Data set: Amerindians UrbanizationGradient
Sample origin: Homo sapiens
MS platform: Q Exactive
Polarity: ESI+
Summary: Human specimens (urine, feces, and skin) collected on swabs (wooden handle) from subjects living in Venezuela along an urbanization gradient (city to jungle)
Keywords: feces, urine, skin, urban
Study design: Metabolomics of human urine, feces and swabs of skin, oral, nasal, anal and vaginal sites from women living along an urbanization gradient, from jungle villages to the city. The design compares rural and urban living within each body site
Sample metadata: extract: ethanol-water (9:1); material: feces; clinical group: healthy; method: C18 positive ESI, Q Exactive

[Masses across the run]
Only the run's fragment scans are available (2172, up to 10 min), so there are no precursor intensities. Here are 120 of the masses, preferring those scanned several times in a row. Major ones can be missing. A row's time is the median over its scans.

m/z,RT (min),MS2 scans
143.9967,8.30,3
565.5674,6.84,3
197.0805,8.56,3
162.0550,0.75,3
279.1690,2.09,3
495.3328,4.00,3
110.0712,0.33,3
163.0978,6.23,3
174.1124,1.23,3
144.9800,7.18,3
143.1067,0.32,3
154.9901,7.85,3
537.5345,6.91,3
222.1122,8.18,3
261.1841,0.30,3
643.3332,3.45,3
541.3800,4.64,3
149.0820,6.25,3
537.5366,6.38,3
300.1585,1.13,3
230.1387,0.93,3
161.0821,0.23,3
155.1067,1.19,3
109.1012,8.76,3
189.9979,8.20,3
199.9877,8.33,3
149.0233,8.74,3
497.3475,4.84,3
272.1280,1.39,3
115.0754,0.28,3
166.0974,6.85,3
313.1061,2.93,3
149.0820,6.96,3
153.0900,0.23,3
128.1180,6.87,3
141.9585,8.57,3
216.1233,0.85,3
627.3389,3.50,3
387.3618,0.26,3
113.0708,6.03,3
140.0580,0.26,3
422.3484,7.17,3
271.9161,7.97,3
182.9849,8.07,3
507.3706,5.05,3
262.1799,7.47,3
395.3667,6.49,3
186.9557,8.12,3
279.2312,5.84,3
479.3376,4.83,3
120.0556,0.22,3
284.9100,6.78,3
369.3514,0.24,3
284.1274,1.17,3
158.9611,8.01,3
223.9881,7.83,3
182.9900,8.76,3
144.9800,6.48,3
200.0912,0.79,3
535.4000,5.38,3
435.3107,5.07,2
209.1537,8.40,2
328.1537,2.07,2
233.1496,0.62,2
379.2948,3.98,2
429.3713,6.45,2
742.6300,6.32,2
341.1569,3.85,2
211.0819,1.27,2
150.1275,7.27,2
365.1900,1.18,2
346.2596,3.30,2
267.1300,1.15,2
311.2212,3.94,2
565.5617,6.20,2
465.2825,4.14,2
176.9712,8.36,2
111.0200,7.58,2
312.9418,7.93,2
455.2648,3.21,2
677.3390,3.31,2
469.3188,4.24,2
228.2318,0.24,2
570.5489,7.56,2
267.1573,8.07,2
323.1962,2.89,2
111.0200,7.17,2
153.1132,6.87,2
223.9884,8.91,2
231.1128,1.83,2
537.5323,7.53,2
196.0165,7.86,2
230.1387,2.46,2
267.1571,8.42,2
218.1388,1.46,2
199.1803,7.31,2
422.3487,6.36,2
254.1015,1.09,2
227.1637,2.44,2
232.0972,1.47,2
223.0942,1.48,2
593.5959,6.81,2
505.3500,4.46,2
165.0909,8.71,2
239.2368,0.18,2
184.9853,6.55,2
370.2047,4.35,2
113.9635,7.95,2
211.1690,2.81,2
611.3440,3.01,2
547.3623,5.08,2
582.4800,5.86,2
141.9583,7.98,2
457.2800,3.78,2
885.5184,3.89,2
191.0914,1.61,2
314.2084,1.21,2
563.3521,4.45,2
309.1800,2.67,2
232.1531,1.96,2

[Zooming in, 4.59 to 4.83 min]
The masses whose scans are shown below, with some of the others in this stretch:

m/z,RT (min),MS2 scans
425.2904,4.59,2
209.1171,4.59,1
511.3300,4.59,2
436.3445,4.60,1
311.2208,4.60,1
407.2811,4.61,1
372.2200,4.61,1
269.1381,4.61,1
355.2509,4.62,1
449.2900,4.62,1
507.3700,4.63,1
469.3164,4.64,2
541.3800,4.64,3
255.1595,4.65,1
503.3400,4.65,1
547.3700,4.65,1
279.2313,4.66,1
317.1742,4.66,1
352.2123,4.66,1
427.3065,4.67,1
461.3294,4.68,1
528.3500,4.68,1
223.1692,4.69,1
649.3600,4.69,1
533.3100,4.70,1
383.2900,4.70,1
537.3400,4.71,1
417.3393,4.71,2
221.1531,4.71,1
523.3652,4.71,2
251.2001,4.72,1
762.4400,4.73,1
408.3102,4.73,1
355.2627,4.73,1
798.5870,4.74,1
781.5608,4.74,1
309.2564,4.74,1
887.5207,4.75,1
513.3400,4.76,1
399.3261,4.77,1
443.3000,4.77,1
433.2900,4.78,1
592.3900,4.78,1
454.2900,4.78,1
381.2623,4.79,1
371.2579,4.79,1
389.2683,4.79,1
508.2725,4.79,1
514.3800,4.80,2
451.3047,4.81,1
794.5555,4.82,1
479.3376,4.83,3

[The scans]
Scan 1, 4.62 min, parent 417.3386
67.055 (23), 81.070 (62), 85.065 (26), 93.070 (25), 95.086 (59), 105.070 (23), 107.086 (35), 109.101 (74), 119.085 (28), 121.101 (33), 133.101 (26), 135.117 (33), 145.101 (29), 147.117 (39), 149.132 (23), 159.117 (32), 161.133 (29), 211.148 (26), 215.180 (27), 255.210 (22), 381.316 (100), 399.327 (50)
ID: Likely formula C27H48O5 ([M+H-2H2O]+, ion C27H45O3+). Estimated probability 0.86. Class: Steroids and steroid derivatives.
Peak assignments:
- 67.055 C5H7+
- 81.070 C6H9+
- 85.065 C5H9O+
- 93.070 C7H9+
- 95.086 C7H11+
- 105.070 C8H9+
- 107.086 C8H11+
- 109.101 C8H13+
- 119.085 C9H11+
- 121.101 C9H13+
- 133.101 C10H13+
- 135.117 C10H15+
- 145.101 C11H13+
- 147.117 C11H15+
- 149.132 C11H17+
- 159.117 C12H15+
- 161.133 C12H17+
- 211.148 C16H19+
- 215.180 C16H23+
- 255.210 C19H27+
- 381.316 C27H41O+
- 399.327 C27H43O2+
Ranked candidates for C27H48O5 [M+H-2H2O]+:
- CC(CO)CC(O)CC(C)C1CCC2C3C(O)CC4CC(O)CCC4(C)C3CC(O)C12C 0.06
- Latimerol, CC(CCCC(CO)CO)C1CCC2C3C(O)CC4CC(O)CCC4(C)C3CC(O)C12C 0.05
- 5beta-Bufol, CC(CCCC(C)(O)CO)C1CCC2C3C(O)CC4CC(O)CCC4(C)C3CC(O)C12C 0.04
- not listed 0.85

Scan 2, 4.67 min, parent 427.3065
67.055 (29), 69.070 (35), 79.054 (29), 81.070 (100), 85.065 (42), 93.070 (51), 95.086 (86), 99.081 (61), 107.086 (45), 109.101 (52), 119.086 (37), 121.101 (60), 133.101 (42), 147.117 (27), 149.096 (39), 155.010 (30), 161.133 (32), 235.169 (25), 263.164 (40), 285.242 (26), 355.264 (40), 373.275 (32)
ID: Likely formula C24H42O6 ([M+H]+, ion C24H43O6+). Estimated probability 0.75.
Peak assignments:
- 67.055 C5H7+
- 69.070 C5H9+
- 79.054 C6H7+
- 81.070 C6H9+
- 85.065 C5H9O+
- 93.070 C7H9+
- 95.086 C7H11+
- 99.081 C6H11O+
- 107.086 C8H11+
- 109.101 C8H13+
- 119.086 C9H11+
- 121.101 C9H13+
- 133.101 C10H13+
- 147.117 C11H15+
- 149.096 C10H13O+
- 161.133 C12H17+
- 235.169 C15H23O2+
- 285.242 C17H33O3+
- 355.264 C24H35O2+
- 373.275 C24H37O3+

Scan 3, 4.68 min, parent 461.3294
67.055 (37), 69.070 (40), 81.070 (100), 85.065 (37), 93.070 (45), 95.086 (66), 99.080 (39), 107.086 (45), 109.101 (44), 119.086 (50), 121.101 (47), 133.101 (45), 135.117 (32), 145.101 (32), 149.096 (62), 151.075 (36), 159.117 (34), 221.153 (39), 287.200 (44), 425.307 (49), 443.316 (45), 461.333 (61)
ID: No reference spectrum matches. Ranked ion formulas (unconfirmed): C25H49O5S+, score 0.60. If right, neutral C25H48O5S, [M+H]+. Assuming C25H49O5S+: fragment formulas: 425.307 C25H45O3S+, 221.153 C14H21O2+, 159.117 C12H15+, 151.075 C9H11O2+, 149.096 C10H13O+, 145.101 C11H13+, 135.117 C10H15+, 133.101 C10H13+, 121.101 C9H13+, 119.086 C9H11+, 109.101 C8H13+, 107.086 C8H11+, 99.080 C6H11O+, 95.086 C7H11+, 93.070 C7H9+, 85.065 C5H9O+, 81.070 C6H9+, 69.070 C5H9+, 67.055 C5H7+. Precursor loses 2 H2O to 425.307.

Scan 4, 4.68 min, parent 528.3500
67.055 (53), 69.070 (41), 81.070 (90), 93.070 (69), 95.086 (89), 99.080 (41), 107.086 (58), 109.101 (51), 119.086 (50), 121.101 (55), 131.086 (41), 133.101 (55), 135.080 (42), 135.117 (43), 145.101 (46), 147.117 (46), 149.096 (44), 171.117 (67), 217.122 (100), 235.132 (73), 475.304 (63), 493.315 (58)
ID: The ion is C28H50NO8+. Estimated probability 0.92.
Peak assignments:
- 67.055 C5H7+
- 69.070 C5H9+
- 81.070 C6H9+
- 93.070 C7H9+
- 95.086 C7H11+
- 99.080 C6H11O+
- 107.086 C8H11+
- 109.101 C8H13+
- 119.086 C9H11+
- 121.101 C9H13+
- 131.086 C10H11+
- 133.101 C10H13+
- 135.080 C9H11O+
- 135.117 C10H15+
- 145.101 C11H13+
- 147.117 C11H15+
- 149.096 C10H13O+
- 171.117 C13H15+
- 217.122 C14H17O2+
- 235.132 C14H19O3+
- 475.304 C28H43O6+
- 493.315 C28H45O7+

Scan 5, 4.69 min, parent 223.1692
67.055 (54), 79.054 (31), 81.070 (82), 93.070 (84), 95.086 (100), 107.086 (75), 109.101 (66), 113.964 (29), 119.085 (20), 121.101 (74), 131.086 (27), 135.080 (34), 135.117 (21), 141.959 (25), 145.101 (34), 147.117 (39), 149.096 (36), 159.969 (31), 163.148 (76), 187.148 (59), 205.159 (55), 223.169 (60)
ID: The ion is C14H23O2+. Estimated probability 1.00.
Peak assignments:
- 67.055 C5H7+
- 79.054 C6H7+
- 81.070 C6H9+
- 93.070 C7H9+
- 95.086 C7H11+
- 107.086 C8H11+
- 109.101 C8H13+
- 119.085 C9H11+
- 121.101 C9H13+
- 135.080 C9H11O+
- 135.117 C10H15+
- 145.101 C11H13+
- 147.117 C11H15+
- 149.096 C10H13O+
- 163.148 C12H19+
- 187.148 C14H19+
- 205.159 C14H21O+
- 223.169 precursor

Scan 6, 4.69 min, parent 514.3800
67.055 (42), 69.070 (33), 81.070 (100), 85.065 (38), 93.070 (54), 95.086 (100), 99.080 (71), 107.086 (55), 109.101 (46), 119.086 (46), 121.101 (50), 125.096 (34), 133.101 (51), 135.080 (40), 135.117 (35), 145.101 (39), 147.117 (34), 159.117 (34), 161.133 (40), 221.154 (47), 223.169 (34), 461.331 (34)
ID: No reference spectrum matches. Ranked ion formulas (unconfirmed): C32H53NO2P+, score 0.13. Low-mass fragments fit 161.133 C12H17+, 159.117 C12H15+, 147.117 C11H15+, 145.101 C11H13+, 135.117 C10H15+, 135.080 C9H11O+, 133.101 C10H13+, 125.096 C8H13O+, 121.101 C9H13+, 119.086 C9H11+, 109.101 C8H13+, 107.086 C8H11+, 99.080 C6H11O+, 95.086 C7H11+, 93.070 C7H9+, 85.065 C5H9O+, 81.070 C6H9+, 69.070 C5H9+, 67.055 C5H7+.

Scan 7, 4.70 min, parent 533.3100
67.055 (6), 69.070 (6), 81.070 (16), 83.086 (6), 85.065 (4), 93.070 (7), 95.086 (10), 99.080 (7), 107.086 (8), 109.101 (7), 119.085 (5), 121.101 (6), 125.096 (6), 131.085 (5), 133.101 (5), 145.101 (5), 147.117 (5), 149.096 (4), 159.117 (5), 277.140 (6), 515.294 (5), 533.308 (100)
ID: Likely formula C28H46O8 ([M+Na]+, ion C28H46NaO8+). This ion alone may not settle the call. Estimated probability 0.77.
Peak assignments:
- 67.055 C5H7+
- 69.070 C5H9+
- 81.070 C6H9+
- 83.086 C6H11+
- 85.065 C5H9O+
- 93.070 C7H9+
- 95.086 C7H11+
- 99.080 C6H11O+
- 107.086 C8H11+
- 109.101 C8H13+
- 119.085 C9H11+
- 121.101 C9H13+
- 125.096 C8H13O+
- 131.085 C10H11+
- 133.101 C10H13+
- 145.101 C11H13+
- 147.117 C11H15+
- 149.096 C10H13O+
- 159.117 C12H15+
- 277.140 C14H22NaO4+
- 533.308 precursor

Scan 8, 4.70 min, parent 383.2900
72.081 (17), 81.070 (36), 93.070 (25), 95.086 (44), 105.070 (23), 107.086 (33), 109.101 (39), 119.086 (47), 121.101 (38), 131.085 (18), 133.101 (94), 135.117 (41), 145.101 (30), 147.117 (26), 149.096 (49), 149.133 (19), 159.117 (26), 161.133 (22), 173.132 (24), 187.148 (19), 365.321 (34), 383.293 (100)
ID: Tentative composition C21H39N2O4+. Estimated probability 0.59.
Peak assignments:
- 72.081 C4H10N+
- 81.070 C6H9+
- 93.070 C7H9+
- 95.086 C7H11+
- 105.070 C8H9+
- 107.086 C8H11+
- 109.101 C8H13+
- 119.086 C9H11+
- 121.101 C9H13+
- 131.085 C10H11+
- 133.101 C10H13+
- 135.117 C10H15+
- 145.101 C11H13+
- 147.117 C11H15+
- 149.096 C10H13O+
- 149.133 C11H17+
- 159.117 C12H15+
- 161.133 C12H17+
- 173.132 C13H17+
- 187.148 C14H19+
- 383.293 precursor

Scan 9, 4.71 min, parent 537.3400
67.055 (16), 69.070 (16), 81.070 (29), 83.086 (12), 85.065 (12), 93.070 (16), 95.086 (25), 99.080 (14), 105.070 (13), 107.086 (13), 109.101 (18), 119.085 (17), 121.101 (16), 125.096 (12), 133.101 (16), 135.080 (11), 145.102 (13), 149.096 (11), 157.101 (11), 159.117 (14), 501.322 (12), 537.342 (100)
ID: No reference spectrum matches. Ranked ion formulas (unconfirmed): C30H49O8+, score 0.29. Low-mass fragments fit 159.117 C12H15+, 157.101 C12H13+, 149.096 C10H13O+, 145.102 C11H13+, 135.080 C9H11O+, 133.101 C10H13+, 125.096 C8H13O+, 121.101 C9H13+, 119.085 C9H11+, 109.101 C8H13+, 107.086 C8H11+, 105.070 C8H9+, 99.080 C6H11O+, 95.086 C7H11+, 93.070 C7H9+, 85.065 C5H9O+, 83.086 C6H11+, 81.070 C6H9+, 69.070 C5H9+, 67.055 C5H7+.

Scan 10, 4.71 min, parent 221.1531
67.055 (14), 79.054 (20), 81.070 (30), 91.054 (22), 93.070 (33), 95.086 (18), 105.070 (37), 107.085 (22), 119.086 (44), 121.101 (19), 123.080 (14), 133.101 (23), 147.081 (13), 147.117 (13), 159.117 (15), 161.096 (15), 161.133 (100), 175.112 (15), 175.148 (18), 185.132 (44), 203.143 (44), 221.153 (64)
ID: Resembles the [M+H-H2O]+ spectrum of Walleminone (C=C1CC(O)C(O)C(C)C(=O)CC2C1CC2(C)C, m/z 235.1693); the precursor differs by -CH2. Ion formula C14H21O2+. The formula is firmer than the structure.
Peak assignments:
- 67.055 C5H7+
- 79.054 C6H7+
- 81.070 C6H9+
- 91.054 C7H7+
- 93.070 C7H9+
- 95.086 C7H11+
- 105.070 C8H9+
- 107.085 C8H11+
- 119.086 C9H11+
- 121.101 C9H13+
- 123.080 C8H11O+
- 133.101 C10H13+
- 147.081 C10H11O+
- 147.117 C11H15+
- 159.117 C12H15+
- 161.096 C11H13O+
- 161.133 C12H17+
- 175.112 C12H15O+
- 175.148 C13H19+
- 185.132 C14H17+
- 203.143 C14H19O+
- 221.153 precursor

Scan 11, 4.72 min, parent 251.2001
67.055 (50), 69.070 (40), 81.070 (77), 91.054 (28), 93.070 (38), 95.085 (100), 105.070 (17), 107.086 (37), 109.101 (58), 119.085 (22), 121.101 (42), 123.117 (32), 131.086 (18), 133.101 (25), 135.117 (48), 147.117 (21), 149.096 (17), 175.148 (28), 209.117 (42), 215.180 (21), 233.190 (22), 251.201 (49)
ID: The ion is C16H27O2+. Estimated probability 1.00.
Peak assignments:
- 67.055 C5H7+
- 69.070 C5H9+
- 81.070 C6H9+
- 91.054 C7H7+
- 93.070 C7H9+
- 95.085 C7H11+
- 105.070 C8H9+
- 107.086 C8H11+
- 109.101 C8H13+
- 119.085 C9H11+
- 121.101 C9H13+
- 123.117 C9H15+
- 131.086 C10H11+
- 133.101 C10H13+
- 135.117 C10H15+
- 147.117 C11H15+
- 149.096 C10H13O+
- 175.148 C13H19+
- 215.180 C16H23+
- 233.190 C16H25O+
- 251.201 precursor

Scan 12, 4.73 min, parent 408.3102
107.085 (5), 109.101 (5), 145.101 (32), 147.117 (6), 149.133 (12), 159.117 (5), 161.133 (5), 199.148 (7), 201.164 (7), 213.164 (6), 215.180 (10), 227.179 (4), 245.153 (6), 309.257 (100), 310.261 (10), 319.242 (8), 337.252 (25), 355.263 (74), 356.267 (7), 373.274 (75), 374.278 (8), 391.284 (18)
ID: Formula C24H38O4, ion [M+NH4]+. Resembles 12-Ketolithocholic acid (CC(CCC(=O)O)C1CCC2C3CCC4CC(O)CCC4(C)C3CC(=O)C12C) but not peak for peak; possibly an isomer. (Lipids and lipid-like molecules / Steroids and steroid derivatives).
Peak assignments:
- 107.085 C8H11+
- 109.101 C8H13+
- 145.101 C11H13+
- 147.117 C11H15+
- 149.133 C11H17+
- 159.117 C12H15+
- 161.133 C12H17+
- 199.148 C15H19+
- 201.164 C15H21+
- 213.164 C16H21+
- 215.180 C16H23+
- 309.257 C23H33+
- 337.252 C24H33O+
- 355.263 C24H35O2+
- 373.274 C24H37O3+
- 391.284 C24H39O4+

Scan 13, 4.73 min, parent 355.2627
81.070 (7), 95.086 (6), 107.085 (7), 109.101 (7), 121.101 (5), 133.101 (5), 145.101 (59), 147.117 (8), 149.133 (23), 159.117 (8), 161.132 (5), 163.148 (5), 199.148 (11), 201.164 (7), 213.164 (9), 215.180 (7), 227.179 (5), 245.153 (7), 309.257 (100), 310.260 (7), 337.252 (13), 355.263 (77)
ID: Appears at about the same time as scan 12, and the two masses fit one molecule, C24H38O4, as [M+NH4]+ there and [M+H-2H2O]+ here. That would make the ion C24H35O2+.
Peak assignments:
- 81.070 C6H9+
- 95.086 C7H11+
- 107.085 C8H11+
- 109.101 C8H13+
- 121.101 C9H13+
- 133.101 C10H13+
- 145.101 C11H13+
- 147.117 C11H15+
- 149.133 C11H17+
- 159.117 C12H15+
- 161.132 C12H17+
- 163.148 C12H19+
- 199.148 C15H19+
- 201.164 C15H21+
- 213.164 C16H21+
- 215.180 C16H23+
- 227.179 C17H23+
- 245.153 C16H21O2+
- 309.257 C23H33+
- 337.252 C24H33O+
- 355.263 precursor

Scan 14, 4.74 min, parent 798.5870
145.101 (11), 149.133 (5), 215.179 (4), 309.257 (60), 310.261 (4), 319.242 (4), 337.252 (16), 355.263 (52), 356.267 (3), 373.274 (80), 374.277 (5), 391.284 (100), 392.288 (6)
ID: Elutes with scan 12, and the two masses fit one molecule, C24H38O4, as [M+NH4]+ there and [2M+NH4]+ here. [2M+NH4]+ of C24H38O4; probably 12-Ketolithocholic acid, CC(CCC(=O)O)C1CCC2C3CCC4CC(O)CCC4(C)C3CC(=O)C12C or a near isomer. Estimated probability 0.77. Class: Steroids and steroid derivatives. This ion alone may not settle the call.
Peak assignments:
- 145.101 C11H13+
- 149.133 C11H17+
- 215.179 C16H23+
- 309.257 C23H33+
- 319.242 C24H31+
- 337.252 C24H33O+
- 355.263 C24H35O2+
- 373.274 C24H37O3+
- 391.284 C24H39O4+

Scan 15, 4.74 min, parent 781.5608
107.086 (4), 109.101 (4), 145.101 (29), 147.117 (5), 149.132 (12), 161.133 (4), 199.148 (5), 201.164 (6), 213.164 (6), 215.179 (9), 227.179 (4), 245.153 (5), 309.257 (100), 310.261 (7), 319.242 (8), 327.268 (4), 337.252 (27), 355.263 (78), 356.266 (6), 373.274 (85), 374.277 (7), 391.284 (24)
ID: Comes out with scan 14, and together they fit one molecule, C24H38O4, as [2M+NH4]+ there and [2M+H]+ here. The ion is then C48H77O8+.
Peak assignments:
- 107.086 C8H11+
- 109.101 C8H13+
- 145.101 C11H13+
- 147.117 C11H15+
- 149.132 C11H17+
- 199.148 C15H19+
- 201.164 C15H21+
- 213.164 C16H21+
- 215.179 C16H23+
- 227.179 C17H23+
- 245.153 C16H21O2+
- 309.257 C23H33+
- 319.242 C24H31+
- 337.252 C24H33O+
- 355.263 C24H35O2+
- 373.274 C24H37O3+
- 391.284 C24H39O4+

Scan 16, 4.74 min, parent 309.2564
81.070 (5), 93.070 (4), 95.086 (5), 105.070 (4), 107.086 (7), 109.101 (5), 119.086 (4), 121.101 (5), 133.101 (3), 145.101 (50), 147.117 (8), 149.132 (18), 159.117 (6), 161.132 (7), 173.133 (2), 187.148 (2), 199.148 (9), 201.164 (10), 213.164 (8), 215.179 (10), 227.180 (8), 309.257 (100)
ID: The ion is C23H33+. May be an in-source fragment. Estimated probability 0.96.
Peak assignments:
- 81.070 C6H9+
- 93.070 C7H9+
- 95.086 C7H11+
- 105.070 C8H9+
- 107.086 C8H11+
- 109.101 C8H13+
- 119.086 C9H11+
- 121.101 C9H13+
- 133.101 C10H13+
- 145.101 C11H13+
- 147.117 C11H15+
- 149.132 C11H17+
- 159.117 C12H15+
- 161.132 C12H17+
- 173.133 C13H17+
- 187.148 C14H19+
- 199.148 C15H19+
- 201.164 C15H21+
- 213.164 C16H21+
- 215.179 C16H23+
- 227.180 C17H23+
- 309.257 precursor

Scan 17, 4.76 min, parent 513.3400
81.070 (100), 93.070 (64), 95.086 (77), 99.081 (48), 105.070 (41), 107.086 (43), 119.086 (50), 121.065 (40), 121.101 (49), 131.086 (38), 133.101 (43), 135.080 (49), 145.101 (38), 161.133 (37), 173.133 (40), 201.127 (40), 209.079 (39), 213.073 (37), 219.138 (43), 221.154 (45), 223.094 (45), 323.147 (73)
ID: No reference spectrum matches. Ranked ion formulas (unconfirmed): C26H50NaO8+, score 0.22. Low-mass fragments fit 173.133 C13H17+, 161.133 C12H17+, 145.101 C11H13+, 135.080 C9H11O+, 133.101 C10H13+, 131.086 C10H11+, 121.101 C9H13+, 121.065 C8H9O+, 119.086 C9H11+, 107.086 C8H11+, 105.070 C8H9+, 99.081 C6H11O+, 95.086 C7H11+, 93.070 C7H9+, 81.070 C6H9+.

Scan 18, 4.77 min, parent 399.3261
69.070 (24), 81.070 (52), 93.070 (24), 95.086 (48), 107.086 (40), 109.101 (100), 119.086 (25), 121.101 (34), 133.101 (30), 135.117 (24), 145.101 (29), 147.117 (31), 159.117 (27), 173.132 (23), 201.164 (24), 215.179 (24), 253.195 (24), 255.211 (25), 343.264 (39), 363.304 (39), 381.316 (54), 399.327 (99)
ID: The ion is C27H43O2+. Estimated probability 1.00. Class: Steroids and steroid derivatives.
Peak assignments:
- 69.070 C5H9+
- 81.070 C6H9+
- 93.070 C7H9+
- 95.086 C7H11+
- 107.086 C8H11+
- 109.101 C8H13+
- 119.086 C9H11+
- 121.101 C9H13+
- 133.101 C10H13+
- 135.117 C10H15+
- 145.101 C11H13+
- 147.117 C11H15+
- 159.117 C12H15+
- 173.132 C13H17+
- 201.164 C15H21+
- 215.179 C16H23+
- 253.195 C19H25+
- 255.211 C19H27+
- 343.264 C23H35O2+
- 363.304 C27H39+
- 381.316 C27H41O+
- 399.327 precursor

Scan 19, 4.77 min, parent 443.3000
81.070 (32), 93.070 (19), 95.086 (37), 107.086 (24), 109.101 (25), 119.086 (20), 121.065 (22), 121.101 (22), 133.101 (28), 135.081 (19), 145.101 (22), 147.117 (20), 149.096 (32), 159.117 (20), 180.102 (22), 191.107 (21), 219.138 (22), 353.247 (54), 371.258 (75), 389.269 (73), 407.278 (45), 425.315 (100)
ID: Tentative composition C24H43O7+. This ion alone may not settle the call. Estimated probability 0.56.
Peak assignments:
- 81.070 C6H9+
- 93.070 C7H9+
- 95.086 C7H11+
- 107.086 C8H11+
- 109.101 C8H13+
- 119.086 C9H11+
- 121.065 C8H9O+
- 121.101 C9H13+
- 133.101 C10H13+
- 135.081 C9H11O+
- 145.101 C11H13+
- 147.117 C11H15+
- 149.096 C10H13O+
- 159.117 C12H15+
- 191.107 C12H15O2+
- 219.138 C14H19O2+
- 353.247 C24H33O2+
- 371.258 C24H35O3+
- 389.269 C24H37O4+
- 407.278 C24H39O5+

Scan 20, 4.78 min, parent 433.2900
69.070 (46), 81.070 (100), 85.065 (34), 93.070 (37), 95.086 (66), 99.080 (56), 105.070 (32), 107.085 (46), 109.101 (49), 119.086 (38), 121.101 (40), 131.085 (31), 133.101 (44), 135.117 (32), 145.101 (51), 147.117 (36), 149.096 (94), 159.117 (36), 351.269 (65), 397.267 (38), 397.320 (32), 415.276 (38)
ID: Level 4: C24H42NaO5+.
Peak assignments:
- 69.070 C5H9+
- 81.070 C6H9+
- 85.065 C5H9O+
- 93.070 C7H9+
- 95.086 C7H11+
- 99.080 C6H11O+
- 105.070 C8H9+
- 107.085 C8H11+
- 109.101 C8H13+
- 119.086 C9H11+
- 121.101 C9H13+
- 131.085 C10H11+
- 133.101 C10H13+
- 135.117 C10H15+
- 145.101 C11H13+
- 147.117 C11H15+
- 149.096 C10H13O+
- 159.117 C12H15+

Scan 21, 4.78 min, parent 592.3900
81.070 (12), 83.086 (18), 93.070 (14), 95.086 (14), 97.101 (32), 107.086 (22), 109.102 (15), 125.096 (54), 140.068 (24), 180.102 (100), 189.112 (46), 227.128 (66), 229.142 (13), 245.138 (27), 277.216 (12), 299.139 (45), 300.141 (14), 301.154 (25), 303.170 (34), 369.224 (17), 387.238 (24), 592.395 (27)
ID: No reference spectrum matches. Formula: undetermined. Low-mass fragments fit 125.096 C8H13O+, 109.102 C8H13+, 107.086 C8H11+, 97.101 C7H13+, 95.086 C7H11+, 93.070 C7H9+, 83.086 C6H11+, 81.070 C6H9+.

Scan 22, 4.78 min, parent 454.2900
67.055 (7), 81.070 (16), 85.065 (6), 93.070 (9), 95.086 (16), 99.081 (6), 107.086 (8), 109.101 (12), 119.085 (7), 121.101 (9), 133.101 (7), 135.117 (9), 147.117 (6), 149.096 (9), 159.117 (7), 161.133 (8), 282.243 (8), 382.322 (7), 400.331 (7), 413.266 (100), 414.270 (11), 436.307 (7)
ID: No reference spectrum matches. Ranked ion formulas (unconfirmed): C23H40N3O6+, score 0.19. Low-mass fragments fit 161.133 C12H17+, 159.117 C12H15+, 149.096 C10H13O+, 147.117 C11H15+, 135.117 C10H15+, 133.101 C10H13+, 121.101 C9H13+, 119.085 C9H11+, 109.101 C8H13+, 107.086 C8H11+, 99.081 C6H11O+, 95.086 C7H11+, 93.070 C7H9+, 85.065 C5H9O+, 81.070 C6H9+, 67.055 C5H7+.

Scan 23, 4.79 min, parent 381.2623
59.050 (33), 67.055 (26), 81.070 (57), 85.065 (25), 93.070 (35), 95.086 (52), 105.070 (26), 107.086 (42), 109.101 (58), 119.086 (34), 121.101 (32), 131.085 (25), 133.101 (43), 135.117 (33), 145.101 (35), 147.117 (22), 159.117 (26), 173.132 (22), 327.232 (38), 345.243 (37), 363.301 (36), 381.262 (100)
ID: The ion is C22H37O5+. This scan alone may not settle the call. Estimated probability 0.94.
Peak assignments:
- 59.050 C3H7O+
- 67.055 C5H7+
- 81.070 C6H9+
- 85.065 C5H9O+
- 93.070 C7H9+
- 95.086 C7H11+
- 105.070 C8H9+
- 107.086 C8H11+
- 109.101 C8H13+
- 119.086 C9H11+
- 121.101 C9H13+
- 131.085 C10H11+
- 133.101 C10H13+
- 135.117 C10H15+
- 145.101 C11H13+
- 147.117 C11H15+
- 159.117 C12H15+
- 173.132 C13H17+
- 327.232 C22H31O2+
- 345.243 C22H33O3+
- 381.262 precursor

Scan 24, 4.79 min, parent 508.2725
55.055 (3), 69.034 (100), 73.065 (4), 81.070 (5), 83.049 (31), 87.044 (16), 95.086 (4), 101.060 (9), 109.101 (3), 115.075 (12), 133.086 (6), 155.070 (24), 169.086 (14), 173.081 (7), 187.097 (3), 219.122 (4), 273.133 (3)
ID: Likely formula C23H38O11 ([M+NH4]+, ion C23H42NO11+). Estimated probability 0.94. Class: Carboxylic acids and derivatives.
Peak assignments:
- 69.034 C4H5O+
- 73.065 C4H9O+
- 81.070 C6H9+
- 83.049 C5H7O+
- 87.044 C4H7O2+
- 95.086 C7H11+
- 101.060 C5H9O2+
- 115.075 C6H11O2+
- 133.086 C6H13O3+
- 155.070 C8H11O3+
- 169.086 C9H13O3+
- 173.081 C8H13O4+
- 219.122 C10H19O5+

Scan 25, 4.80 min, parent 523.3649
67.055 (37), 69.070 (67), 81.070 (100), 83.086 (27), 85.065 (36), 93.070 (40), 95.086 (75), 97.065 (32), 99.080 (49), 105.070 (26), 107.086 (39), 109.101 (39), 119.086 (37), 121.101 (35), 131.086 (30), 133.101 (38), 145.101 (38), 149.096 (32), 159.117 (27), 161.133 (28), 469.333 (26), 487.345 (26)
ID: Tentative composition C30H51O7+. This ion alone may not settle the call. Estimated probability 0.67.
Peak assignments:
- 67.055 C5H7+
- 69.070 C5H9+
- 81.070 C6H9+
- 83.086 C6H11+
- 85.065 C5H9O+
- 93.070 C7H9+
- 95.086 C7H11+
- 97.065 C6H9O+
- 99.080 C6H11O+
- 105.070 C8H9+
- 107.086 C8H11+
- 109.101 C8H13+
- 119.086 C9H11+
- 121.101 C9H13+
- 131.086 C10H11+
- 133.101 C10H13+
- 145.101 C11H13+
- 149.096 C10H13O+
- 159.117 C12H15+
- 161.133 C12H17+
- 469.333 C30H45O4+

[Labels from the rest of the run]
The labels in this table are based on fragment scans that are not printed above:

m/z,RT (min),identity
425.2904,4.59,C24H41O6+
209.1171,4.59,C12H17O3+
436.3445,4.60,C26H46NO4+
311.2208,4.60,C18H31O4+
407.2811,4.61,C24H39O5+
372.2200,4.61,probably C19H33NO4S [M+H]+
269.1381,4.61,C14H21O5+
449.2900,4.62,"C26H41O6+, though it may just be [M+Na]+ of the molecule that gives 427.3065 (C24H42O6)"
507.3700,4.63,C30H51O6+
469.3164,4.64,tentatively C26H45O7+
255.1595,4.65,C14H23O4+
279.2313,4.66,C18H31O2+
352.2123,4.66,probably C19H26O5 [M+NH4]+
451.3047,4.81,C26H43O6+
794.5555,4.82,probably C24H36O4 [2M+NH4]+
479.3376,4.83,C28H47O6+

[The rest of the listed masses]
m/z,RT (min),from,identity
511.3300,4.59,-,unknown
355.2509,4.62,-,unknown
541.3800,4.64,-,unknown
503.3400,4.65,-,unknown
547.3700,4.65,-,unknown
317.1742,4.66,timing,probably [M+H-H2O]+ of the molecule that gives 352.2123 (C19H26O5)
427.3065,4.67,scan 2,probably C24H42O6 [M+H]+
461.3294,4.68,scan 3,unknown
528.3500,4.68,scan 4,C28H50NO8+
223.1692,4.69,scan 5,C14H23O2+
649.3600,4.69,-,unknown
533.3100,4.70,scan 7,probably C28H46O8 [M+Na]+
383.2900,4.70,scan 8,tentatively C21H39N2O4+
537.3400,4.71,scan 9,unknown
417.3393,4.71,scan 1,probably C27H48O5 [M+H-2H2O]+
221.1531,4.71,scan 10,C14H21O2+
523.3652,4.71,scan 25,tentatively C30H51O7+
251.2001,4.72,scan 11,C16H27O2+
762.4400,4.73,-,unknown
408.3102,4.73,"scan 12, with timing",probably [M+NH4]+ of the molecule that gives 798.5870 (likely 12-Ketolithocholic acid or an isomer)
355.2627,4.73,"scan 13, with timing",probably [M+H-2H2O]+ of the molecule that gives 798.5870 (likely 12-Ketolithocholic acid or an isomer)
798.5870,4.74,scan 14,"likely 12-Ketolithocholic acid or an isomer, C24H38O4 [2M+NH4]+"
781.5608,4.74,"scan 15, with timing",probably [2M+H]+ of the molecule that gives 798.5870 (likely 12-Ketolithocholic acid or an isomer)
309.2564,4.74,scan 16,probably C23H33+
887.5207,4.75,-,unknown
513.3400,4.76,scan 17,unknown
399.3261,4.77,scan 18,C27H43O2+
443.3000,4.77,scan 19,tentatively C24H43O7+
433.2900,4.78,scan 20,C24H42NaO5+
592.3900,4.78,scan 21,unknown
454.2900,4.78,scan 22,unknown
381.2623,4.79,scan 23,probably C22H37O5+
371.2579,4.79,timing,probably [M+H-H2O]+ of the molecule that gives 794.5555 (C24H36O4)
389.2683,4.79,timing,probably [M+H]+ of the molecule that gives 794.5555 (C24H36O4)
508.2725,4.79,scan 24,probably C23H38O11 [M+NH4]+
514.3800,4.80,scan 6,unknown

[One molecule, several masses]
- At 4.66 min, 2 masses probably come from one molecule, C19H26O5: 352.2123 [M+NH4]+ and 317.1742 [M+H-H2O]+.
- At 4.74 min, 4 masses probably come from one molecule, likely 12-Ketolithocholic acid or an isomer (C24H38O4): 798.5870 [2M+NH4]+, 408.3102 [M+NH4]+, 355.2627 [M+H-2H2O]+ and 781.5608 [2M+H]+.
- At 4.82 min, 3 masses probably come from one molecule, C24H36O4: 794.5555 [2M+NH4]+, 389.2683 [M+H]+ and 371.2579 [M+H-H2O]+.